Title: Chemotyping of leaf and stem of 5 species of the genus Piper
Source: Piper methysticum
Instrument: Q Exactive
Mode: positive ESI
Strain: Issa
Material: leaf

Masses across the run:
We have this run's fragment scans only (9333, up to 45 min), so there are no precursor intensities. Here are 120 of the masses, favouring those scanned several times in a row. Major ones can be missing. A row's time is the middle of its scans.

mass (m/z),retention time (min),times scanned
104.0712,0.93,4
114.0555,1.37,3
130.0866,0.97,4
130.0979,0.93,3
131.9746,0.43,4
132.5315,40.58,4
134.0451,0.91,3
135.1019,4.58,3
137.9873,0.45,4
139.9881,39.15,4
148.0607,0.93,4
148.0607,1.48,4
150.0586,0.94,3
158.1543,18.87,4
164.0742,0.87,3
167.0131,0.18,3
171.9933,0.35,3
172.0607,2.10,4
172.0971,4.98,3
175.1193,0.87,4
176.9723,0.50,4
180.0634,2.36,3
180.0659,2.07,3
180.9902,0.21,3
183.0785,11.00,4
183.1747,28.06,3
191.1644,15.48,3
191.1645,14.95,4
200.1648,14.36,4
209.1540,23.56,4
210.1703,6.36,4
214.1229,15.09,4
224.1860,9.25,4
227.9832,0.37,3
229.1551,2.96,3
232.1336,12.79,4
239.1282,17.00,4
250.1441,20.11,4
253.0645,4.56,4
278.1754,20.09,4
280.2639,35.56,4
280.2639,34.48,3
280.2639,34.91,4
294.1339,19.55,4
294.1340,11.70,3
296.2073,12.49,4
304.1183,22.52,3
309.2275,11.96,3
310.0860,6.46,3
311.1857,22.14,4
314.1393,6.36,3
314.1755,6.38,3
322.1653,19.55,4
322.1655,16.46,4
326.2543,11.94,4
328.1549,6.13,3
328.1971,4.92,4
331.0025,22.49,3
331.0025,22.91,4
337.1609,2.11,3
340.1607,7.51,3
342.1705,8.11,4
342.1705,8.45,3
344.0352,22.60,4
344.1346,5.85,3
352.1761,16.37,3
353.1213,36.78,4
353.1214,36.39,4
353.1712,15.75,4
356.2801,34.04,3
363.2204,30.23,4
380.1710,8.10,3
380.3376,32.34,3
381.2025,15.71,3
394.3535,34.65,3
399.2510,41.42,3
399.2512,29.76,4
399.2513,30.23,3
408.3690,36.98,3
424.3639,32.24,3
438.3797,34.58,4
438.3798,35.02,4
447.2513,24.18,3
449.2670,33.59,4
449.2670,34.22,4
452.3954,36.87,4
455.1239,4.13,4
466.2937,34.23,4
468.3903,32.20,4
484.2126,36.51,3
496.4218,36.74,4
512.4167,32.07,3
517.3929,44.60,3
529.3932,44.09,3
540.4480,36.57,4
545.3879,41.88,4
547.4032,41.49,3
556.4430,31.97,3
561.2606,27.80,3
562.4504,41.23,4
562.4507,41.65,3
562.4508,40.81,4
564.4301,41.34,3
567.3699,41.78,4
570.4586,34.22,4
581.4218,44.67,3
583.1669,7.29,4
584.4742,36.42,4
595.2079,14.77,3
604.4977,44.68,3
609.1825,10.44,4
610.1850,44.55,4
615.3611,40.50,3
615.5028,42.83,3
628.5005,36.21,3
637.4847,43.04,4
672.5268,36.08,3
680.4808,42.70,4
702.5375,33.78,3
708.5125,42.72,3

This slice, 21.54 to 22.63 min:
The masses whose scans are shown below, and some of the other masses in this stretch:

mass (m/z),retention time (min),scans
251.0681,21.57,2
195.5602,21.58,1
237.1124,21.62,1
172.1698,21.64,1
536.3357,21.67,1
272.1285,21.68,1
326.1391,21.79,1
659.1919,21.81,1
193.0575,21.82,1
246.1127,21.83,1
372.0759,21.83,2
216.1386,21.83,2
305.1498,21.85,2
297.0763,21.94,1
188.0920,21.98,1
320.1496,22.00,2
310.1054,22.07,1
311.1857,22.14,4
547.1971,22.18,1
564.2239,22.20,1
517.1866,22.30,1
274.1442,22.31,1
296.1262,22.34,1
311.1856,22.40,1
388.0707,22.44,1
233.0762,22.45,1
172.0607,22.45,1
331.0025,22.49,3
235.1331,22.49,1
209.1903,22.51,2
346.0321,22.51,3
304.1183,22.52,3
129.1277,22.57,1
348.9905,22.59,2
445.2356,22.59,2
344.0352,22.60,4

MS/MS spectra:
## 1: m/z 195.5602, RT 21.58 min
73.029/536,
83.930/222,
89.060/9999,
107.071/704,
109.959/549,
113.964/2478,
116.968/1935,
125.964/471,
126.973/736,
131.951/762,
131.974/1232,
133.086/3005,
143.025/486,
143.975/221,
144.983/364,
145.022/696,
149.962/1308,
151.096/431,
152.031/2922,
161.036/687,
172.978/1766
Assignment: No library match. No confident formula.

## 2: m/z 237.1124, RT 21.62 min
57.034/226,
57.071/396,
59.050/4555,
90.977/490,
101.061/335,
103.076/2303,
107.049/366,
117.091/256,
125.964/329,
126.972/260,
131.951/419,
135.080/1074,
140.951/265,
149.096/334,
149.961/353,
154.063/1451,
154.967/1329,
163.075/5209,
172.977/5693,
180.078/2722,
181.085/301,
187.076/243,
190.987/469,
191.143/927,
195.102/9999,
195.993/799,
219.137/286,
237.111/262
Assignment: Likely formula C13H16O4 ([M+H]+, ion C13H17O4+). (p = 0.98).
Fragment ions: 59.050 C3H7O+; 103.076 C5H11O2+; 135.080 C9H11O+; 154.063 C8H10O3+•; 163.075 C10H11O2+ loss of C3H6O2; 180.078 C10H12O3+•; 195.102 C11H15O3+ loss of C2H2O; 237.111 C13H17O4+ (precursor)
Possible structures for C13H16O4 [M+H]+ (probability): [2,6-dimethoxy-4-[(E)-prop-1-enyl]phenyl] acetate, CC=Cc1cc(OC)c(OC(C)=O)c(OC)c1: 23%; something else: 77%

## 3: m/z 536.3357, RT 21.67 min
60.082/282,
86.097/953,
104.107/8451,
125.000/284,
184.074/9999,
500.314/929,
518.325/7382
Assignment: A weak lead: LPC 18:2;O, C26H50NO8P, [M+H]+. (p = 0.95).
Fragment ions: 86.097 C5H12N+; 104.107 C5H14NO+; 184.074 C5H15NO4P+; 500.314 C26H47NO6P+ loss of 2 H2O; 518.325 C26H49NO7P+ loss of H2O

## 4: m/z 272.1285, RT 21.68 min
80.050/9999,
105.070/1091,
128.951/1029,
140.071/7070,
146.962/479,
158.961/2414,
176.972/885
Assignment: Tentative composition C16H18NO3+. (p = 0.81).
Fragment ions: 80.050 C5H6N+; 105.070 C8H9+; 140.071 C7H10NO2+

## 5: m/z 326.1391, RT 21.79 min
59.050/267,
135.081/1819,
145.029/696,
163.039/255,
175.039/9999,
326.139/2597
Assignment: Ion formula C19H20NO4+; adduct and structure open. (p = 1.00).
Fragment ions: 135.081 C9H11O+; 145.029 C9H5O2+; 175.039 C10H7O3+; 326.139 C19H20NO4+ (precursor)

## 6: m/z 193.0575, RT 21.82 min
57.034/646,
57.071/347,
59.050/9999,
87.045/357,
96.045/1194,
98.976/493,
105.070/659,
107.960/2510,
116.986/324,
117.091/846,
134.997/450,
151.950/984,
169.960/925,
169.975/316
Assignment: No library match. No confident formula. By mass alone: 96.045 C5H6NO+.

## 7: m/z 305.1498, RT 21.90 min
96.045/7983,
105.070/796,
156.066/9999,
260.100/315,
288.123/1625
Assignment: Likely formula C16H17NO4 ([M+NH4]+, ion C16H21N2O4+). (p = 0.76).
Fragment ions: 96.045 C5H6NO+; 105.070 C8H9+; 156.066 C7H10NO3+; 288.123 C16H18NO4+ loss of NH3
Possible structures for C16H17NO4 [M+NH4]+ (probability): Pipermethystine, CC(=O)OC1C=CC(=O)N(C(=O)CCc2ccccc2)C1: 27%; something else: 73%

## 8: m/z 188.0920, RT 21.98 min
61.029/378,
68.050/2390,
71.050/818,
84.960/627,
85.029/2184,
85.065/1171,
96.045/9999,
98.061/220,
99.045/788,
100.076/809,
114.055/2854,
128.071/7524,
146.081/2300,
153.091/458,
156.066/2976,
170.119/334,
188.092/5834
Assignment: Likely formula C8H13NO4 ([M+H]+, ion C8H14NO4+). (p = 0.81).
Fragment ions: 68.050 C4H6N+; 71.050 C4H7O+; 85.029 C4H5O2+; 85.065 C5H9O+; 96.045 C5H6NO+ loss of C3H8O3; 99.045 C5H7O2+ loss of C3H7NO2; 100.076 C5H10NO+ loss of C3H4O3; 114.055 C5H8NO2+ loss of C3H6O2; 128.071 C6H10NO2+ loss of C2H4O2; 146.081 C6H12NO3+ loss of C2H2O; 156.066 C7H10NO3+ loss of CH4O; 188.092 C8H14NO4+ (precursor)
Possible structures for C8H13NO4 [M+H]+ (probability): methyl (2S,4R)-1-acetyl-4-hydroxypyrrolidine-2-carboxylate, COC(=O)C1CC(O)CN1C(C)=O: 8%; methyl (Z)-2-acetamido-4-methoxybut-2-enoate, COCC=C(NC(C)=O)C(=O)OC: 6%; something else: 86%

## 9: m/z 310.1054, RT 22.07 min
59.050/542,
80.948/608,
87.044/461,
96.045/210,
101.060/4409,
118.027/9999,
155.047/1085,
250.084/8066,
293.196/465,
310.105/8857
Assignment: [M+Na]+ of C16H17NO4; best candidate, uncertain: Pipermethystine, CC(=O)OC1C=CC(=O)N(C(=O)CCc2ccccc2)C1. (p = 0.63).
Fragment ions: 59.050 C3H7O+; 87.044 C4H7O2+; 101.060 C5H9O2+; 118.027 C5H5NNaO+; 155.047 C9H8NaO+; 250.084 C14H13NNaO2+ loss of C2H4O2; 310.105 C16H17NNaO4+ (precursor)
Possible structures for C16H17NO4 [M+Na]+ (probability): Pipermethystine, CC(=O)OC1C=CC(=O)N(C(=O)CCc2ccccc2)C1: 63%; something else: 37%

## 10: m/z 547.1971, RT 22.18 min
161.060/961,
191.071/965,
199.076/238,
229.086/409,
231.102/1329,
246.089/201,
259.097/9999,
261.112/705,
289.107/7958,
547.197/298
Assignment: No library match. Candidate ion formulas, none certain: C31H31O9+ 0.88. Top candidate: [M+H]+ of C31H30O9. Under C31H31O9+: peaks explained: 289.107 C16H17O5+, 261.112 C15H17O4+, 259.097 C15H15O4+, 231.102 C14H15O3+, 229.086 C14H13O3+, 191.071 C11H11O3+, 161.060 C10H9O2+.

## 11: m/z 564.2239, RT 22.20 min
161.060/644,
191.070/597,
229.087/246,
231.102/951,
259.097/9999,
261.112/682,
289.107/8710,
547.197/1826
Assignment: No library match. Candidate ion formulas, none certain: C31H34NO9+ 0.86. Under C31H34NO9+: assigned ions: 547.197 C31H31O9+, 289.107 C16H17O5+, 261.112 C15H17O4+, 259.097 C15H15O4+, 231.102 C14H15O3+, 191.070 C11H11O3+, 161.060 C10H9O2+. Neutral losses: NH3 to 547.197.

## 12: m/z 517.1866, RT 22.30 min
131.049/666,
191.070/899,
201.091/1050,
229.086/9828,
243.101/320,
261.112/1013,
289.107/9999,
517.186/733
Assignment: Tentative composition C30H29O8+. (p = 0.89). Likely class: Kavalactones. Another ion of the same compound would help confirm this.
Fragment ions: 131.049 C9H7O+; 191.070 C11H11O3+; 201.091 C13H13O2+; 229.086 C14H13O3+; 261.112 C15H17O4+; 289.107 C16H17O5+; 517.186 C30H29O8+ (precursor)

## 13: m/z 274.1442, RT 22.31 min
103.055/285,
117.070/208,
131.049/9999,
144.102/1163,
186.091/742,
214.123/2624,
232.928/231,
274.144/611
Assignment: Ion formula C16H20NO3+; adduct and structure open. (p = 1.00).
Fragment ions: 131.049 C9H7O+; 144.102 C7H14NO2+; 186.091 C12H12NO+ loss of C4H8O2; 214.123 C14H16NO+ loss of C2H4O2; 274.144 C16H20NO3+ (precursor)

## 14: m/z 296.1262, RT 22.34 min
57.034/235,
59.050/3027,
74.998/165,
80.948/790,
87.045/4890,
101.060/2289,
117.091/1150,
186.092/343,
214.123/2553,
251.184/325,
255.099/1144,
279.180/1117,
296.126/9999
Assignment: Ion formula C16H19NNaO3+; adduct and structure open. Another ion of the same compound would help confirm this. (p = 0.98).
Fragment ions: 57.034 C3H5O+; 59.050 C3H7O+; 87.045 C4H7O2+; 101.060 C5H9O2+; 117.091 C6H13O2+; 186.092 C12H12NO+; 214.123 C14H16NO+ loss of C2H3NaO2; 255.099 C14H16NaO3+ loss of C2H3N; 296.126 C16H19NNaO3+ (precursor)

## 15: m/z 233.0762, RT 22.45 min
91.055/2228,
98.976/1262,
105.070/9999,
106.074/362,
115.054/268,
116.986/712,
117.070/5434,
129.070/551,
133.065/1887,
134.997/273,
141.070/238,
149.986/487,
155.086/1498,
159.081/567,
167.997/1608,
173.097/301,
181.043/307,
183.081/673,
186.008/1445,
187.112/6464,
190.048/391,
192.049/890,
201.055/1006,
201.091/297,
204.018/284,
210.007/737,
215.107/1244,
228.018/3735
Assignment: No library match. No confident formula. By mass alone: 155.086 C12H11+, 129.070 C10H9+, 117.070 C9H9+, 105.070 C8H9+, 91.055 C7H7+. Often a marker: 91.055 (benzyl or tropylium); isomers are possible.

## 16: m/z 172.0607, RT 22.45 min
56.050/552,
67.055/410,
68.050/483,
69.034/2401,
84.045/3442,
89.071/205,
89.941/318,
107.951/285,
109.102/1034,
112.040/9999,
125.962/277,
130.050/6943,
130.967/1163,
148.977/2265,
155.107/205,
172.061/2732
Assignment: Ion formula C7H10NO4+; adduct and structure open. (p = 0.99).
Fragment ions: 56.050 C3H6N+; 67.055 C5H7+; 68.050 C4H6N+; 69.034 C4H5O+; 84.045 C4H6NO+ loss of C3H4O3; 112.040 C5H6NO2+ loss of C2H4O2; 130.050 C5H8NO3+ loss of C2H2O; 172.061 C7H10NO4+ (precursor)

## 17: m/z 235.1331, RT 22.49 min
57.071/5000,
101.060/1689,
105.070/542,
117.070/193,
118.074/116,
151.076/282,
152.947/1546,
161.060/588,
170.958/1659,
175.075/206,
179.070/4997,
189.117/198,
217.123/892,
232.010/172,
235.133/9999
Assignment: Ion formula C14H19O3+; adduct and structure open. (p = 1.00).
Fragment ions: 57.071 C4H9+; 101.060 C5H9O2+; 105.070 C8H9+; 151.076 C9H11O2+ loss of C5H8O; 161.060 C10H9O2+ loss of C4H10O; 175.075 C11H11O2+ loss of C3H8O; 179.070 C10H11O3+ loss of C4H8; 217.123 C14H17O2+ loss of H2O; 235.133 C14H19O3+ (precursor)

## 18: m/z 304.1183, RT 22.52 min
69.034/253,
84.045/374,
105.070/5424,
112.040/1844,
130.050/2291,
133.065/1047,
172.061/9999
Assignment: [M+H]+ of C16H17NO5; best candidate, uncertain: 3alpha,4alpha-Epoxy-5beta-pipermethystine, CC(=O)OC1CN(C(=O)CCc2ccccc2)C(=O)C2OC12. (p = 0.52).
Fragment ions: 105.070 C8H9+; 112.040 C5H6NO2+; 130.050 C5H8NO3+; 133.065 C9H9O+; 172.061 C7H10NO4+
Possible structures for C16H17NO5 [M+H]+ (probability): 3alpha,4alpha-Epoxy-5beta-pipermethystine, CC(=O)OC1CN(C(=O)CCc2ccccc2)C(=O)C2OC12: 52%; something else: 48%

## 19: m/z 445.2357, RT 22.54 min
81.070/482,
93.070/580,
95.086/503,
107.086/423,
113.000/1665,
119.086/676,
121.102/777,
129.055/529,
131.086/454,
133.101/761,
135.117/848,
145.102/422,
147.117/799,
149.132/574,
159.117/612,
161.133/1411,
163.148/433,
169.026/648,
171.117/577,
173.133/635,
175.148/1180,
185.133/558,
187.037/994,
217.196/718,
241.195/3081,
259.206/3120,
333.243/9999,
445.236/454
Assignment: Likely formula C22H37O7P ([M+H]+, ion C22H38O7P+). (p = 0.84).
Fragment ions: 81.070 C6H9+; 93.070 C7H9+; 95.086 C7H11+; 107.086 C8H11+; 113.000 CH6O4P+; 119.086 C9H11+; 121.102 C9H13+; 129.055 C6H9O3+; 131.086 C10H11+; 133.101 C10H13+; 135.117 C10H15+; 145.102 C11H13+; 147.117 C11H15+; 149.132 C11H17+; 159.117 C12H15+; 161.133 C12H17+; 163.148 C12H19+; 169.026 C4H10O5P+; 171.117 C13H15+; 173.133 C13H17+; 175.148 C13H19+; 185.133 C14H17+; 187.037 C4H12O6P+; 217.196 C16H25+; 241.195 C18H25+; 259.206 C18H27O+; 333.243 C21H33O3+; 445.236 C22H38O7P+ (precursor)
Possible structures for C22H37O7P [M+H]+ (probability): CCC=CCC=CCC=CCC=CCCCCC(=O)OCC(O)COP(=O)(O)OC (in silico): 8%; CCC=CCC=CCC=CCC=CCCCCC(=O)OC(CO)COP(=O)(O)OC (in silico): 3%; something else: 89%

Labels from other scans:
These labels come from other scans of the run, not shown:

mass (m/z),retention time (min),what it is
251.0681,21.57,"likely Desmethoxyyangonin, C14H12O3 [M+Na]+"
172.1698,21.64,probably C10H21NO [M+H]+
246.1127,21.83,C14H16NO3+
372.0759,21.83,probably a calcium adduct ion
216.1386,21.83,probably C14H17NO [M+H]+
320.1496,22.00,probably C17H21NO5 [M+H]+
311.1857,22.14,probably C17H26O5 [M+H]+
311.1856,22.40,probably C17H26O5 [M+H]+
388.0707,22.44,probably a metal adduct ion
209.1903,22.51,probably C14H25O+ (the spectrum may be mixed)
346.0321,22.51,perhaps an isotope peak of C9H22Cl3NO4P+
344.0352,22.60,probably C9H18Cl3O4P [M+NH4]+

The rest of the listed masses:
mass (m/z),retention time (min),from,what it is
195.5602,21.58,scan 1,not assigned
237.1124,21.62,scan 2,probably C13H16O4 [M+H]+
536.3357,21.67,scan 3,"tentatively LPC 18:2;O, C26H50NO8P [M+H]+"
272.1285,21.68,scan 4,tentatively C16H18NO3+
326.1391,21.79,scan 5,C19H20NO4+
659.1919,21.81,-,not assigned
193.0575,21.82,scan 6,not assigned
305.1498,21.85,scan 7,probably C16H17NO4 [M+NH4]+
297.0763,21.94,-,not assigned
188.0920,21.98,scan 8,probably C8H13NO4 [M+H]+
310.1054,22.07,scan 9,"tentatively Pipermethystine, C16H17NO4 [M+Na]+"
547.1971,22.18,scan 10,not assigned
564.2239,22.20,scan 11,not assigned
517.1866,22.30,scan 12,tentatively C30H29O8+
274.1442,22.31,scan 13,C16H20NO3+
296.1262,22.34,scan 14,probably C16H19NNaO3+
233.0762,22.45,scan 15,not assigned
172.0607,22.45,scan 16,C7H10NO4+
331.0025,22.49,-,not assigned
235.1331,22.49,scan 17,C14H19O3+
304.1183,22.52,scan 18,"tentatively 3alpha,4alpha-Epoxy-5beta-pipermethystine, C16H17NO5 [M+H]+"
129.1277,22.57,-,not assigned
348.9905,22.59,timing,probably [M+Na]+ of the molecule that gives 344.0352 (C9H18Cl3O4P)
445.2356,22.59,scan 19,probably C22H37O7P [M+H]+

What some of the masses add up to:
- At 22.60 min, 2 masses probably come from one molecule, C9H18Cl3O4P: 344.0352 [M+NH4]+ and 348.9905 [M+Na]+.